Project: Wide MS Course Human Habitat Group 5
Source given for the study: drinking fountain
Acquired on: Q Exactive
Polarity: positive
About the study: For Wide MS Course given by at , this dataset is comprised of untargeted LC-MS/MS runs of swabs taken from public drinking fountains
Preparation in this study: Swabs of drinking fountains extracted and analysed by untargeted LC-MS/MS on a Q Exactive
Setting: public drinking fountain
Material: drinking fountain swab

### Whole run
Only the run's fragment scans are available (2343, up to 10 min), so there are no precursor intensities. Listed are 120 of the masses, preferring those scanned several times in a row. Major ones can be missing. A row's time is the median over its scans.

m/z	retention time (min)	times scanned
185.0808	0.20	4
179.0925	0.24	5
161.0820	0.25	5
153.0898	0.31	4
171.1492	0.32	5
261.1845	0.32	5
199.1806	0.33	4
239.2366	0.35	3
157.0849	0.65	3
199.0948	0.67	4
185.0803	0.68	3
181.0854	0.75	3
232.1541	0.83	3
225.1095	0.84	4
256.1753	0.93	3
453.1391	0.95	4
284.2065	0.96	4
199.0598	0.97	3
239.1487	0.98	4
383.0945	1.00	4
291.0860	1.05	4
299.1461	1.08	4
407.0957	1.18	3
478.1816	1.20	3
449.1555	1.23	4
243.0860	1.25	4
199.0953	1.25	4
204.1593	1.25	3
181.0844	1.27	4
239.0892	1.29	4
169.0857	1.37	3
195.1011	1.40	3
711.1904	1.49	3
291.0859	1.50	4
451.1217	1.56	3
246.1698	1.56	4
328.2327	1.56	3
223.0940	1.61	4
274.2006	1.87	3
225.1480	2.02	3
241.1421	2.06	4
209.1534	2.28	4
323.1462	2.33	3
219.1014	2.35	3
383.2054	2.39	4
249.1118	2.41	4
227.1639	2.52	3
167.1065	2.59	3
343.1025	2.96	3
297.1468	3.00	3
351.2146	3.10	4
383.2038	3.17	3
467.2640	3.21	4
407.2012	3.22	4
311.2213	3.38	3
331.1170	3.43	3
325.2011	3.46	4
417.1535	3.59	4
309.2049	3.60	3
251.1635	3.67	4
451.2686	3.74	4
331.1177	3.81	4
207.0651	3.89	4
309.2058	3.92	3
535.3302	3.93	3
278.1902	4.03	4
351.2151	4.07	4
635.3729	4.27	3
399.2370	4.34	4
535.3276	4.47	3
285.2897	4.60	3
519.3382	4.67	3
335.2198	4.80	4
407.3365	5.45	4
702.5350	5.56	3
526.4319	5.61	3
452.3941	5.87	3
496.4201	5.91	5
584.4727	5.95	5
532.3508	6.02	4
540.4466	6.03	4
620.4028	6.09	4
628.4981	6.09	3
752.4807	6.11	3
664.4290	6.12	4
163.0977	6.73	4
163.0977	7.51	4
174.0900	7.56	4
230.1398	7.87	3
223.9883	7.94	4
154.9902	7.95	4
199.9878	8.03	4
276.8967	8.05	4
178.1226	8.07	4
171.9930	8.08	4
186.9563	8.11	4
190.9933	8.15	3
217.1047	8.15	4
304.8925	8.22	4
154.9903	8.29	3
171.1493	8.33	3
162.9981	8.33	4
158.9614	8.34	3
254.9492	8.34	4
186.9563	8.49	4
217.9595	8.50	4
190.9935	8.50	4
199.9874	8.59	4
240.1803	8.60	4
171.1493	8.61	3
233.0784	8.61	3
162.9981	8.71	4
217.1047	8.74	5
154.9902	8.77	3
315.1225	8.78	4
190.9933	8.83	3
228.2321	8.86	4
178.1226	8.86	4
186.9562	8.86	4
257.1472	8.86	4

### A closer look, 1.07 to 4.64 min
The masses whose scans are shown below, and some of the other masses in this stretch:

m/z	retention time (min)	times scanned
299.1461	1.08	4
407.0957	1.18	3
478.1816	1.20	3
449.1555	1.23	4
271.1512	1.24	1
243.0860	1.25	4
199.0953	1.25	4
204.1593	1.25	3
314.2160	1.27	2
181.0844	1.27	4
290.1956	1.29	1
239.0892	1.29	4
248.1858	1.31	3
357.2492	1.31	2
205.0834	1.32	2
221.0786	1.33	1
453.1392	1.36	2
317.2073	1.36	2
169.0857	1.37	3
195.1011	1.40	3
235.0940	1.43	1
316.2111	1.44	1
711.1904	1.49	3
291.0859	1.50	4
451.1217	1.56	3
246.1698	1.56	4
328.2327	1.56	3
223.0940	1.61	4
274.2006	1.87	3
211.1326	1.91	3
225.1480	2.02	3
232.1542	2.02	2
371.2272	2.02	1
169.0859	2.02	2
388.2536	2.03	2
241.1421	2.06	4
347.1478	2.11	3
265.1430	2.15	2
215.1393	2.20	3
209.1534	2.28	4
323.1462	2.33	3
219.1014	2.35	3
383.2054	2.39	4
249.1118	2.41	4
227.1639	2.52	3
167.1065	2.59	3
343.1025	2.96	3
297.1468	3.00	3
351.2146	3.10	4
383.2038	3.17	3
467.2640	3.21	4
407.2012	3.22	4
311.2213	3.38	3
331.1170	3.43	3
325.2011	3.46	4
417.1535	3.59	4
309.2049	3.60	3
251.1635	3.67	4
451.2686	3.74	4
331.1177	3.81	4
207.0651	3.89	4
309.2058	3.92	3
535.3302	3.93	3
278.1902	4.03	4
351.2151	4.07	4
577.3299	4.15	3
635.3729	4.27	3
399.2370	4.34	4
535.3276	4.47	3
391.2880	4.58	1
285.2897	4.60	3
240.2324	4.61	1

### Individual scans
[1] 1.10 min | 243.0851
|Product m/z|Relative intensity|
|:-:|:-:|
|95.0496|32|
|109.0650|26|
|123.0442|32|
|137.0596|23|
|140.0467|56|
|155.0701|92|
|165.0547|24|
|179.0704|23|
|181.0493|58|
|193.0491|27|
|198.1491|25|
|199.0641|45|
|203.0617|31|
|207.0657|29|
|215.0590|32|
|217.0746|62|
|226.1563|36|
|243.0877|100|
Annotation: Tentatively 2,3-dihydroxy-1-(4-hydroxy-3,5-dimethoxyphenyl)propan-1-one, COc1cc(C(=O)C(O)CO)cc(OC)c1O (C11H14O6, [M+H]+).

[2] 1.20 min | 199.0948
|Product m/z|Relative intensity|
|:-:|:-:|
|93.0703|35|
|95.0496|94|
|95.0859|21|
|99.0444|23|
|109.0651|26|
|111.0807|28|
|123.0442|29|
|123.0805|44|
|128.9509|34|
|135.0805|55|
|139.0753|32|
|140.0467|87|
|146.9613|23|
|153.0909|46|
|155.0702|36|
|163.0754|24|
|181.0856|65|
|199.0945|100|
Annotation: Best ion formula, uncertain: C8H16NaO4+. Another ion of the same compound would help confirm this.

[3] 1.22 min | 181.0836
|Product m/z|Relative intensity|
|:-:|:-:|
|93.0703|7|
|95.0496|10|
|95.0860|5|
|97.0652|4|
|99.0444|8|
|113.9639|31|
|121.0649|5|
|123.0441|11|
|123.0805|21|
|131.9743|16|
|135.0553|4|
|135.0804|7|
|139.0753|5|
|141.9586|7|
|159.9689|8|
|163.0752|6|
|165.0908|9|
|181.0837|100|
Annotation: Best ion formula, uncertain: C8H14NaO3+. This spectrum alone may not be enough to confirm it.

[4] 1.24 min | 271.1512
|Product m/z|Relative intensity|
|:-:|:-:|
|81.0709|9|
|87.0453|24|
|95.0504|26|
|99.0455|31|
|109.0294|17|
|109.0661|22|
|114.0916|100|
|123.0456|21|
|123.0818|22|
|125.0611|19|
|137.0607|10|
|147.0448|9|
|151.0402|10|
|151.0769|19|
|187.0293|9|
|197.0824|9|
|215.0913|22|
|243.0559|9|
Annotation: Reads as inorganic or metal-containing ion. This scan alone may not settle the call. Confidence 0.78.

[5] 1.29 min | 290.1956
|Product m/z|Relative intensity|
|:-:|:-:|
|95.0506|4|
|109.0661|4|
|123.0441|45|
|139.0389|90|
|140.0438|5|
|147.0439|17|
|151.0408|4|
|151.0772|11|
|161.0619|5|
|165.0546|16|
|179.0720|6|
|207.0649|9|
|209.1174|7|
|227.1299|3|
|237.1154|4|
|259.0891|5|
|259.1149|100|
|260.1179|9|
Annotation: Best ion formula, uncertain: C14H28NO5+. This spectrum alone may not be enough to confirm it. Confidence 0.59.
Peaks: 123.0441 C7H7O2+; 139.0389 C7H7O3+; 147.0439 C9H7O2+; 209.1174 C12H17O3+

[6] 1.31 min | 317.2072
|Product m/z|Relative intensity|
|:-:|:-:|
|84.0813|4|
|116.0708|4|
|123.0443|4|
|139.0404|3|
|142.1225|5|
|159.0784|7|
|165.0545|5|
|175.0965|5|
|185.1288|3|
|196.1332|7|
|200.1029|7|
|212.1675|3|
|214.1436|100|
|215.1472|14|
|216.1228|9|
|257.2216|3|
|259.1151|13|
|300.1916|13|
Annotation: By mass alone: 142.1225 C8H16NO+. Formula candidates: C15H29N2O5+ 0.11. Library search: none.

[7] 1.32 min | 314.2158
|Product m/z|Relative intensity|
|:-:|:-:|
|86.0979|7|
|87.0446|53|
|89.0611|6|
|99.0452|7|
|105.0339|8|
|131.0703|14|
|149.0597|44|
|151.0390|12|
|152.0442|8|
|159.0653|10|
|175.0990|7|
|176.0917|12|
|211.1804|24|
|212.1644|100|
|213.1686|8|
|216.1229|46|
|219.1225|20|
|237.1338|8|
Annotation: By mass alone: 87.0446 C4H7O2+. No confident formula. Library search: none.

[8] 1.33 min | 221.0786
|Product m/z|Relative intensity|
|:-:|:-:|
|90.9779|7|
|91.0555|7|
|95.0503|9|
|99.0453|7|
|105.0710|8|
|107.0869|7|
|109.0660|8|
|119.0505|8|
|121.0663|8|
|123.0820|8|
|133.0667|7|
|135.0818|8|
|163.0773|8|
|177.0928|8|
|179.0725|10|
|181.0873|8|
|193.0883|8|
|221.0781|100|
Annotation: Best ion formula, uncertain: C10H14NaO4+. This scan alone may not settle the call.

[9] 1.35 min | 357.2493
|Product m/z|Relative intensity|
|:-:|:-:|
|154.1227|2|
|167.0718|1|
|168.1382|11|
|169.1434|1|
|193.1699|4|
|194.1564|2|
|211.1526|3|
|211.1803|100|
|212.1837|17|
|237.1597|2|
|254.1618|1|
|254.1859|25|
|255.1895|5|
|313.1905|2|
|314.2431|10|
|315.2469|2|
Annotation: Formula candidates: C17H33N4O4+ 0.53. Top candidate: [M+H]+ of C17H32N4O4. Assuming C17H33N4O4+: fragment formulas: 314.2431 C16H32N3O3+, 254.1859 C13H24N3O2+, 211.1803 C12H23N2O+, 168.1382 C10H18NO+. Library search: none.

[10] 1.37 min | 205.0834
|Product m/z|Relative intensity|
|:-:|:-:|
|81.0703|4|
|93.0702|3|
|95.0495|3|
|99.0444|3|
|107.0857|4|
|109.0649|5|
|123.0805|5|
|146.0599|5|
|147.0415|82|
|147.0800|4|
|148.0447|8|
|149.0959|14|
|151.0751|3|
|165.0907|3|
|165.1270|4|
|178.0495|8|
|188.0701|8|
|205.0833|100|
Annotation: Best ion formula, uncertain: C10H14NaO3+. Confidence 0.87.
Peaks: 81.0703 C6H9+; 107.0857 C8H11+ loss of C2H3NaO3; 109.0649 C7H9O+ loss of C3H5NaO2; 147.0415 C7H8NaO2+ loss of C3H6O; 147.0800 C10H11O+; 205.0833 C10H14NaO3+ (precursor)

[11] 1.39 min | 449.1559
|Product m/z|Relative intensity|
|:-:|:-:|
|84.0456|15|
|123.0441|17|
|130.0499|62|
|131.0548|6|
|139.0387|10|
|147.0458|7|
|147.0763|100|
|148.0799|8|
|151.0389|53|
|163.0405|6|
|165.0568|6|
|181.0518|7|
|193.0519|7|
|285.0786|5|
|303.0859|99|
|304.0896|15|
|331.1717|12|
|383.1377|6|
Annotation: Ion C21H25N2O9+, likely [M+H]+ of C21H24N2O9; structure open. Confidence 0.88.
Peaks: 123.0441 C7H7O2+; 130.0499 C5H8NO3+; 139.0387 C7H7O3+; 147.0763 C5H11N2O3+; 151.0389 C8H7O3+; 303.0859 C16H15O6+
Possible structures for C21H24N2O9 [M+H]+ (probability): NC(=O)CCC(NCc1c(O)cc(O)c2c1OC(c1ccc(O)c(O)c1)C(O)C2)C(=O)O (in silico) 0.15; other 0.85

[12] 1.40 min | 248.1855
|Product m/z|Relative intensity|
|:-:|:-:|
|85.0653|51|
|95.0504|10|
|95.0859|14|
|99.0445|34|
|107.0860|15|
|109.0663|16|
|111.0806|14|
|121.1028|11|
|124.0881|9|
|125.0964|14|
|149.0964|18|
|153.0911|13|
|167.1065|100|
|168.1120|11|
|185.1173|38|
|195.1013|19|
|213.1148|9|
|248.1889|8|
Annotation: Ion C12H26NO4+, likely [M+NH4]+ of C12H22O4; structure open. Confidence 0.84.
Peaks: 85.0653 C5H9O+; 95.0859 C7H11+; 99.0445 C5H7O2+; 107.0860 C8H11+; 111.0806 C7H11O+; 125.0964 C8H13O+; 149.0964 C10H13O+; 153.0911 C9H13O2+; 167.1065 C10H15O2+; 185.1173 C10H17O3+

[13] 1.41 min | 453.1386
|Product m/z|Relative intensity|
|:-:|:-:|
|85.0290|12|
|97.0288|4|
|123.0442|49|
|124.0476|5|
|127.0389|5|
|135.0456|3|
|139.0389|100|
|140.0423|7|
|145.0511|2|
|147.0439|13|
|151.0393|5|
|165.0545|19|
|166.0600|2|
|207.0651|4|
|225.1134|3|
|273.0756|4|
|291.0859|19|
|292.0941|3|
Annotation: Tentatively Catechin 7-O-glucopyranoside, OCC1OC(Oc2cc(O)c3c(c2)OC(c2ccc(O)c(O)c2)C(O)C3)C(O)C(O)C1O or a related isomer (C21H24O11, [M+H]+). Confidence 0.50. Likely class: Flavonoids.
Peaks: 85.0290 C4H5O2+; 123.0442 C7H7O2+; 127.0389 C6H7O3+; 139.0389 C7H7O3+; 147.0439 C9H7O2+; 151.0393 C8H7O3+; 165.0545 C9H9O3+; 207.0651 C11H11O4+; 291.0859 C15H15O6+

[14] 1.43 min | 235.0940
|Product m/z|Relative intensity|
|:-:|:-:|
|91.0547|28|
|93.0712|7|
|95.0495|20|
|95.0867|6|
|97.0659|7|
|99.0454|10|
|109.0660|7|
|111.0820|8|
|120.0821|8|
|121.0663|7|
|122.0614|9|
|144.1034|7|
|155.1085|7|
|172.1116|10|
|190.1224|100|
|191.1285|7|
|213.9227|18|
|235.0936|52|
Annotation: The ion is C11H16NaO4+. Another ion of the same compound would help confirm this. Much of the strong signal is not assigned to this ion.

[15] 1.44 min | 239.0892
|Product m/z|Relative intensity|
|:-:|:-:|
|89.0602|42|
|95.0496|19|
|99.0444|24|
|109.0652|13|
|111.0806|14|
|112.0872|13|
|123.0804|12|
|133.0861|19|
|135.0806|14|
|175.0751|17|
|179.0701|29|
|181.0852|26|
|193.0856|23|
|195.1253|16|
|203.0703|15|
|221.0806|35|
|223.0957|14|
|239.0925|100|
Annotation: Best ion formula, uncertain: C12H15O5+. Confidence 0.85.
Peaks: 89.0602 C4H9O2+; 95.0496 C6H7O+; 99.0444 C5H7O2+; 109.0652 C7H9O+; 111.0806 C7H11O+; 135.0806 C9H11O+; 175.0751 C11H11O2+ loss of CH2O2 + H2O; 179.0701 C10H11O3+ loss of C2H4O2; 181.0852 C10H13O3+ loss of C2H2O2; 193.0856 C11H13O3+ loss of CH2O2; 203.0703 C12H11O3+ loss of 2 H2O; 221.0806 C12H13O4+ loss of H2O; 239.0925 C12H15O5+ (precursor)

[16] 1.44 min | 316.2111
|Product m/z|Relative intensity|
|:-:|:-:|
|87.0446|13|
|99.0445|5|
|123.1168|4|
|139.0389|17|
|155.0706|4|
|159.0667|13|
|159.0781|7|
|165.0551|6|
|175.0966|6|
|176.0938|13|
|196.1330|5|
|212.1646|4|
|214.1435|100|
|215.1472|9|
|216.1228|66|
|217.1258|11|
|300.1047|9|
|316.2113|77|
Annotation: Best ion formula, uncertain: C16H30NO5+. Confidence 0.56.
Peaks: 87.0446 C4H7O2+; 99.0445 C5H7O2+; 123.1168 C9H15+; 139.0389 C7H7O3+; 155.0706 C8H11O3+; 165.0551 C9H9O3+; 175.0966 C8H15O4+; 196.1330 C11H18NO2+; 212.1646 C12H22NO2+; 214.1435 C11H20NO3+; 216.1228 C10H18NO4+; 316.2113 C16H30NO5+ (precursor)
Possible structures for C16H29NO5 [M+H]+ (probability): COC(=O)CCC(=O)OCCN1C(C)(C)CC(O)CC1(C)C 0.18; C=C(CC(=O)OC)OOCCN1C(C)(C)CC(O)CC1(C)C 0.07; CC1(C)CC(O)CC(C)(C)N1CCOC(=O)CCCC(=O)O (in silico) 0.04; other 0.71

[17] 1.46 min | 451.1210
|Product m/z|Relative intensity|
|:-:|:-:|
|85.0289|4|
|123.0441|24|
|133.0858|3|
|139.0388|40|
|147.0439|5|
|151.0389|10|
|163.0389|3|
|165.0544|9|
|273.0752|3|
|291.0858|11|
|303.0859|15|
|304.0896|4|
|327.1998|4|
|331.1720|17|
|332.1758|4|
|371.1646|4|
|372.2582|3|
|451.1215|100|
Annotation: Precursor loses SO3 to 371.1646. By mass alone: 139.0388 C7H7O3+, 133.0858 C6H13O3+, 123.0441 C7H7O2+, 85.0289 C4H5O2+. No confident formula. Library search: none.

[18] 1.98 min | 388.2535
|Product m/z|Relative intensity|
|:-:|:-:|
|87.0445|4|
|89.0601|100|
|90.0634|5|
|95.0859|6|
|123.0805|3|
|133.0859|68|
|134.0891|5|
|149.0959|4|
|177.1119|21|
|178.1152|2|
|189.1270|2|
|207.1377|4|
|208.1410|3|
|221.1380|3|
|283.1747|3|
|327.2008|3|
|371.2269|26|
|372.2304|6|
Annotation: Likely Octaethylene glycol, OCCOCCOCCOCCOCCOCCOCCOCCO (C16H34O9, [M+NH4]+). Confidence 0.89. Likely class: Organooxygen compounds.
Peaks: 89.0601 C4H9O2+ (*CCOCCO); 95.0859 C7H11+; 133.0859 C6H13O3+ (*CCOCCOCCO); 177.1119 C8H17O4+ (*CCOCCOCCOCCO); 207.1377 C13H19O2+; 371.2269 C16H35O9+ loss of NH3
Possible structures for C16H34O9 [M+NH4]+ (probability): Octaethylene glycol, OCCOCCOCCOCCOCCOCCOCCOCCO 0.89; other 0.11

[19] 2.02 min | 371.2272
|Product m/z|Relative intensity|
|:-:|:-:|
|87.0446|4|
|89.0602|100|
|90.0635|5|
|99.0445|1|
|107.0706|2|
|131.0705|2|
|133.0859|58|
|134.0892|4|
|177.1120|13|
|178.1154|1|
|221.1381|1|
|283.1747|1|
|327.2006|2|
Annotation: Elutes with scan 18, and the two masses fit one molecule, C16H34O9, as [M+NH4]+ there and [M+H]+ here. So this ion is probably C16H35O9+.
Peaks: 89.0602 C4H9O2+; 133.0859 C6H13O3+; 177.1120 C8H17O4+

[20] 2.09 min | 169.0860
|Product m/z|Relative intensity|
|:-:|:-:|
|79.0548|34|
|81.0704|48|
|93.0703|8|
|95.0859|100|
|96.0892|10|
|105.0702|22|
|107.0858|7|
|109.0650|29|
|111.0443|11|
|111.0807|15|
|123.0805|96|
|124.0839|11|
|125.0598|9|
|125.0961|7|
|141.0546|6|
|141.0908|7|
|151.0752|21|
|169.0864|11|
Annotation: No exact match. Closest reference: Terrein, CCCC1CC(=O)C(=O)C1=O ([M+H]+ 155.0703), shifted by +14.0157 (+CH2). Formula C9H12O3, [M+H]+. The scaffold is a hypothesis.
Peaks: 79.0548 C6H7+ loss of C3H6O3; 81.0704 C6H9+ loss of C3H4O3; 93.0703 C7H9+ loss of C2H4O3; 95.0859 C7H11+ loss of C2H2O3; 105.0702 C8H9+ loss of CH2O2 + H2O; 107.0858 C8H11+ loss of CH2O3; 109.0650 C7H9O+ loss of C2H4O2; 111.0443 C6H7O2+ loss of C3H6O; 111.0807 C7H11O+ loss of C2H2O2; 125.0598 C7H9O2+ loss of C2H4O; 141.0908 C8H13O2+ loss of CO; 151.0752 C9H11O2+ loss of H2O; 169.0864 C9H13O3+ (precursor)

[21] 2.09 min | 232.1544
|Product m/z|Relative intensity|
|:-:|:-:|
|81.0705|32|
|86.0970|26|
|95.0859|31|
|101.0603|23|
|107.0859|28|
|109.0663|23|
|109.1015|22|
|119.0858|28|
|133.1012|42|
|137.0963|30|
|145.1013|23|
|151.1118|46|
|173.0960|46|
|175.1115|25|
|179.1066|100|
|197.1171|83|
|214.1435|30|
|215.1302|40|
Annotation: The ion is C11H22NO4+. Confidence 1.00.
Peaks: 81.0705 C6H9+; 95.0859 C7H11+; 101.0603 C5H9O2+; 107.0859 C8H11+; 109.1015 C8H13+; 119.0858 C9H11+; 133.1012 C10H13+; 137.0963 C9H13O+; 151.1118 C10H15O+; 179.1066 C11H15O2+ loss of 2 H2O + NH3; 197.1171 C11H17O3+ loss of H2O + NH3; 214.1435 C11H20NO3+ loss of H2O

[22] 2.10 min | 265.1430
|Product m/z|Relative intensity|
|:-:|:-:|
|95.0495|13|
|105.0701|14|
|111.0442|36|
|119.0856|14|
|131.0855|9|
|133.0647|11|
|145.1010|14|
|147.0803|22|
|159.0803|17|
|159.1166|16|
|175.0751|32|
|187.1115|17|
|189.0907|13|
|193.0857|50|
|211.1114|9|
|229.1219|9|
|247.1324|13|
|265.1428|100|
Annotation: The ion is C15H21O4+. Confidence 1.00.
Peaks: 95.0495 C6H7O+; 105.0701 C8H9+; 111.0442 C6H7O2+; 119.0856 C9H11+; 131.0855 C10H11+; 133.0647 C9H9O+; 145.1010 C11H13+; 147.0803 C10H11O+; 159.0803 C11H11O+; 159.1166 C12H15+; 175.0751 C11H11O2+ loss of C4H10O2; 187.1115 C13H15O+ loss of C2H6O3; 189.0907 C12H13O2+ loss of C3H8O2; 193.0857 C11H13O3+ loss of C4H8O; 211.1114 C15H15O+ loss of 3 H2O; 229.1219 C15H17O2+ loss of 2 H2O; 247.1324 C15H19O3+ loss of H2O; 265.1428 C15H21O4+ (precursor)

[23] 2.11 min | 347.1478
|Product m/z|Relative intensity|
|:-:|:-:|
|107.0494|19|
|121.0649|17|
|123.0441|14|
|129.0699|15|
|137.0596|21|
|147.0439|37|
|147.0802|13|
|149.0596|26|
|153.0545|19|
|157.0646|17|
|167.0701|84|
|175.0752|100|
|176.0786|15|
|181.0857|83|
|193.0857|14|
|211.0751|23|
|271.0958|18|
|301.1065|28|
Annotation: The ion is C19H23O6+. Confidence 1.00.
Peaks: 107.0494 C7H7O+; 121.0649 C8H9O+; 123.0441 C7H7O2+; 129.0699 C10H9+; 137.0596 C8H9O2+; 147.0439 C9H7O2+; 147.0802 C10H11O+; 149.0596 C9H9O2+; 153.0545 C8H9O3+; 157.0646 C11H9O+; 167.0701 C9H11O3+; 175.0752 C11H11O2+; 181.0857 C10H13O3+; 193.0857 C11H13O3+; 211.0751 C14H11O2+; 271.0958 C16H15O4+ loss of C3H8O2; 301.1065 C17H17O5+ loss of C2H6O

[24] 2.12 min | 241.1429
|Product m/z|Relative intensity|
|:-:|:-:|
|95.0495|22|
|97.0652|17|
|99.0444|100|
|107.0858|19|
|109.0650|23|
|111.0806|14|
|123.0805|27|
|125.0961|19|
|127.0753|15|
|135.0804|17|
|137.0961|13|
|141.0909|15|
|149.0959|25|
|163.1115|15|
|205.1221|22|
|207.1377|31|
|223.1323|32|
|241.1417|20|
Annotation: The ion is C13H21O4+. Confidence 0.98.
Peaks: 95.0495 C6H7O+; 97.0652 C6H9O+; 99.0444 C5H7O2+; 107.0858 C8H11+; 109.0650 C7H9O+; 111.0806 C7H11O+; 125.0961 C8H13O+; 127.0753 C7H11O2+; 135.0804 C9H11O+; 137.0961 C9H13O+; 141.0909 C8H13O2+; 149.0959 C10H13O+ loss of C3H8O3; 163.1115 C11H15O+ loss of C2H6O3; 205.1221 C13H17O2+ loss of 2 H2O; 223.1323 C13H19O3+ loss of H2O; 241.1417 C13H21O4+ (precursor)

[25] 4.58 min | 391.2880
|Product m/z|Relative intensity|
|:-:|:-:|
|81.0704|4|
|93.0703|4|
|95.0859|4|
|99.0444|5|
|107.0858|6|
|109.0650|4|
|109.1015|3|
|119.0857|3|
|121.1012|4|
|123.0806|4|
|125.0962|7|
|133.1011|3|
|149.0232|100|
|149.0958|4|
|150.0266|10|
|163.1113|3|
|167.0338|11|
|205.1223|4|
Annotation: By mass alone: 125.0962 C8H13O+, 107.0858 C8H11+, 99.0444 C5H7O2+. Formula candidates: C21H43O4S+ 0.17. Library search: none.

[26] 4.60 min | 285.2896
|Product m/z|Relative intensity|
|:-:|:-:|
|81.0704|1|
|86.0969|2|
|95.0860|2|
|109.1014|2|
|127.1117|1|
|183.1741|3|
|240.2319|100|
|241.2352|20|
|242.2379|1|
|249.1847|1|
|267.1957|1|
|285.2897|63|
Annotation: Likely N-[3-(Dimethylamino)propyl]dodecanamide, CCCCCCCCCCCC(=O)NCCCN(C)C or a close isomer (C17H36N2O, [M+H]+). Confidence 0.90. Likely class: Fatty Acyls.
Peaks: 240.2319 C15H30NO+ loss of C2H7N; 285.2897 C17H37N2O+ (precursor)

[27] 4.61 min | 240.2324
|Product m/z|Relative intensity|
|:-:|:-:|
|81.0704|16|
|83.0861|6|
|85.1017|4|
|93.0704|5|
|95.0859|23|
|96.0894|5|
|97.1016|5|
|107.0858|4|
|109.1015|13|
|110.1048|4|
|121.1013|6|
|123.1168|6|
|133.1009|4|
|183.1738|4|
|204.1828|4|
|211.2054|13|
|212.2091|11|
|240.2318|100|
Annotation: Best ion formula, uncertain: C15H30NO+. Confidence 0.56.
Peaks: 81.0704 C6H9+; 83.0861 C6H11+; 85.1017 C6H13+; 93.0704 C7H9+; 95.0859 C7H11+; 97.1016 C7H13+; 107.0858 C8H11+; 109.1015 C8H13+; 121.1013 C9H13+; 123.1168 C9H15+; 183.1738 C12H23O+ loss of C3H7N; 211.2054 C14H27O+ loss of CH3N; 240.2318 C15H30NO+ (precursor)

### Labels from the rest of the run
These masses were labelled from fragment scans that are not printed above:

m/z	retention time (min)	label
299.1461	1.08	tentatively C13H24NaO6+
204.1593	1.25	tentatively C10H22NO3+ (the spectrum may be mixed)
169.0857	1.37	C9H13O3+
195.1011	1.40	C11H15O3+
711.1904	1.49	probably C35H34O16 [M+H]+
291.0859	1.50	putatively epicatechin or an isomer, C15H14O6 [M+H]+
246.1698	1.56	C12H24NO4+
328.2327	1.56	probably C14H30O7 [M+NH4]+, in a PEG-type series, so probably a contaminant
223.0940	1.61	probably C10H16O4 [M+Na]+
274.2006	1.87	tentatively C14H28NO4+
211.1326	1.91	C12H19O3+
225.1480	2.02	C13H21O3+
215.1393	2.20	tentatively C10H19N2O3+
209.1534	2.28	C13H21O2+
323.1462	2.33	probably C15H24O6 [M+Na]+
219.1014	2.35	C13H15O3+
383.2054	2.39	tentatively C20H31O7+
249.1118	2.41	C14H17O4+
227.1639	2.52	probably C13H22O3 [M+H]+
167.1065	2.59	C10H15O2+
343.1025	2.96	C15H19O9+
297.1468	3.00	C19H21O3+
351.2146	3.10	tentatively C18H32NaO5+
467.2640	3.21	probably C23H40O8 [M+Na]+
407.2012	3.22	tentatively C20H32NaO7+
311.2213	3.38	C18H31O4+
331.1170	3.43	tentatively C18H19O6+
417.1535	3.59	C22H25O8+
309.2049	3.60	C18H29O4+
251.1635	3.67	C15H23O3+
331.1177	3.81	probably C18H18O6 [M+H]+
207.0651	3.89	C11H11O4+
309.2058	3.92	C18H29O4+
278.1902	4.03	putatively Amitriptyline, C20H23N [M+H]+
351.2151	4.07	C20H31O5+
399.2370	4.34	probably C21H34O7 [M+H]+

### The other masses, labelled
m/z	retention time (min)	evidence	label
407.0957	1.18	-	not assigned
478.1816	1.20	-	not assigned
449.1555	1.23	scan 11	probably C21H24N2O9 [M+H]+
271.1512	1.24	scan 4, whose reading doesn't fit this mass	not assigned
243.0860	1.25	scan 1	tentatively 2,3-dihydroxy-1-(4-hydroxy-3,5-dimethoxyphenyl)propan-1-one, C11H14O6 [M+H]+
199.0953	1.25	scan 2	tentatively C8H16NaO4+
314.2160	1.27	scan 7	not assigned
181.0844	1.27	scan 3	tentatively C8H14NaO3+
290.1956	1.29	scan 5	tentatively C14H28NO5+
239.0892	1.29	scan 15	tentatively C12H15O5+
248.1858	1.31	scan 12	probably C12H22O4 [M+NH4]+
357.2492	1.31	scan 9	not assigned
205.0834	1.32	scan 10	tentatively C10H14NaO3+
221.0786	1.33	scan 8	tentatively C10H14NaO4+
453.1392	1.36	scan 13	tentatively Catechin 7-O-glucopyranoside or an isomer, C21H24O11 [M+H]+
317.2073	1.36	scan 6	not assigned
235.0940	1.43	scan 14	probably C11H16NaO4+ (the spectrum may be mixed)
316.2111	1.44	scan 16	tentatively C16H30NO5+
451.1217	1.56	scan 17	not assigned
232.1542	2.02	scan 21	C11H22NO4+
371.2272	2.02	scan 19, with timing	probably [M+H]+ of the molecule that gives 388.2536 (likely Octaethylene glycol), usually a lab contaminant
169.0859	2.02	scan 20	probably C9H12O3 [M+H]+
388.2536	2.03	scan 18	likely Octaethylene glycol, C16H34O9 [M+NH4]+, usually a lab contaminant
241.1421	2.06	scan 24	C13H21O4+
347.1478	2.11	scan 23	C19H23O6+
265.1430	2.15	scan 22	C15H21O4+
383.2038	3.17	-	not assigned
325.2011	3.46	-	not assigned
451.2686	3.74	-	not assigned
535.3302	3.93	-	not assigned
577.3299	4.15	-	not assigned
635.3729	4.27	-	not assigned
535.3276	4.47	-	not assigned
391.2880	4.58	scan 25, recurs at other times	not assigned (perhaps background, or a peak's tail)
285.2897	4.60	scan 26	likely N-[3-(Dimethylamino)propyl]dodecanamide or an isomer, C17H36N2O [M+H]+, usually a lab contaminant
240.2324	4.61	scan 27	tentatively C15H30NO+

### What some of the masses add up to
- At 2.03 min, 2 masses probably come from one molecule, likely Octaethylene glycol (C16H34O9), usually a lab contaminant: 388.2536 [M+NH4]+ and 371.2272 [M+H]+.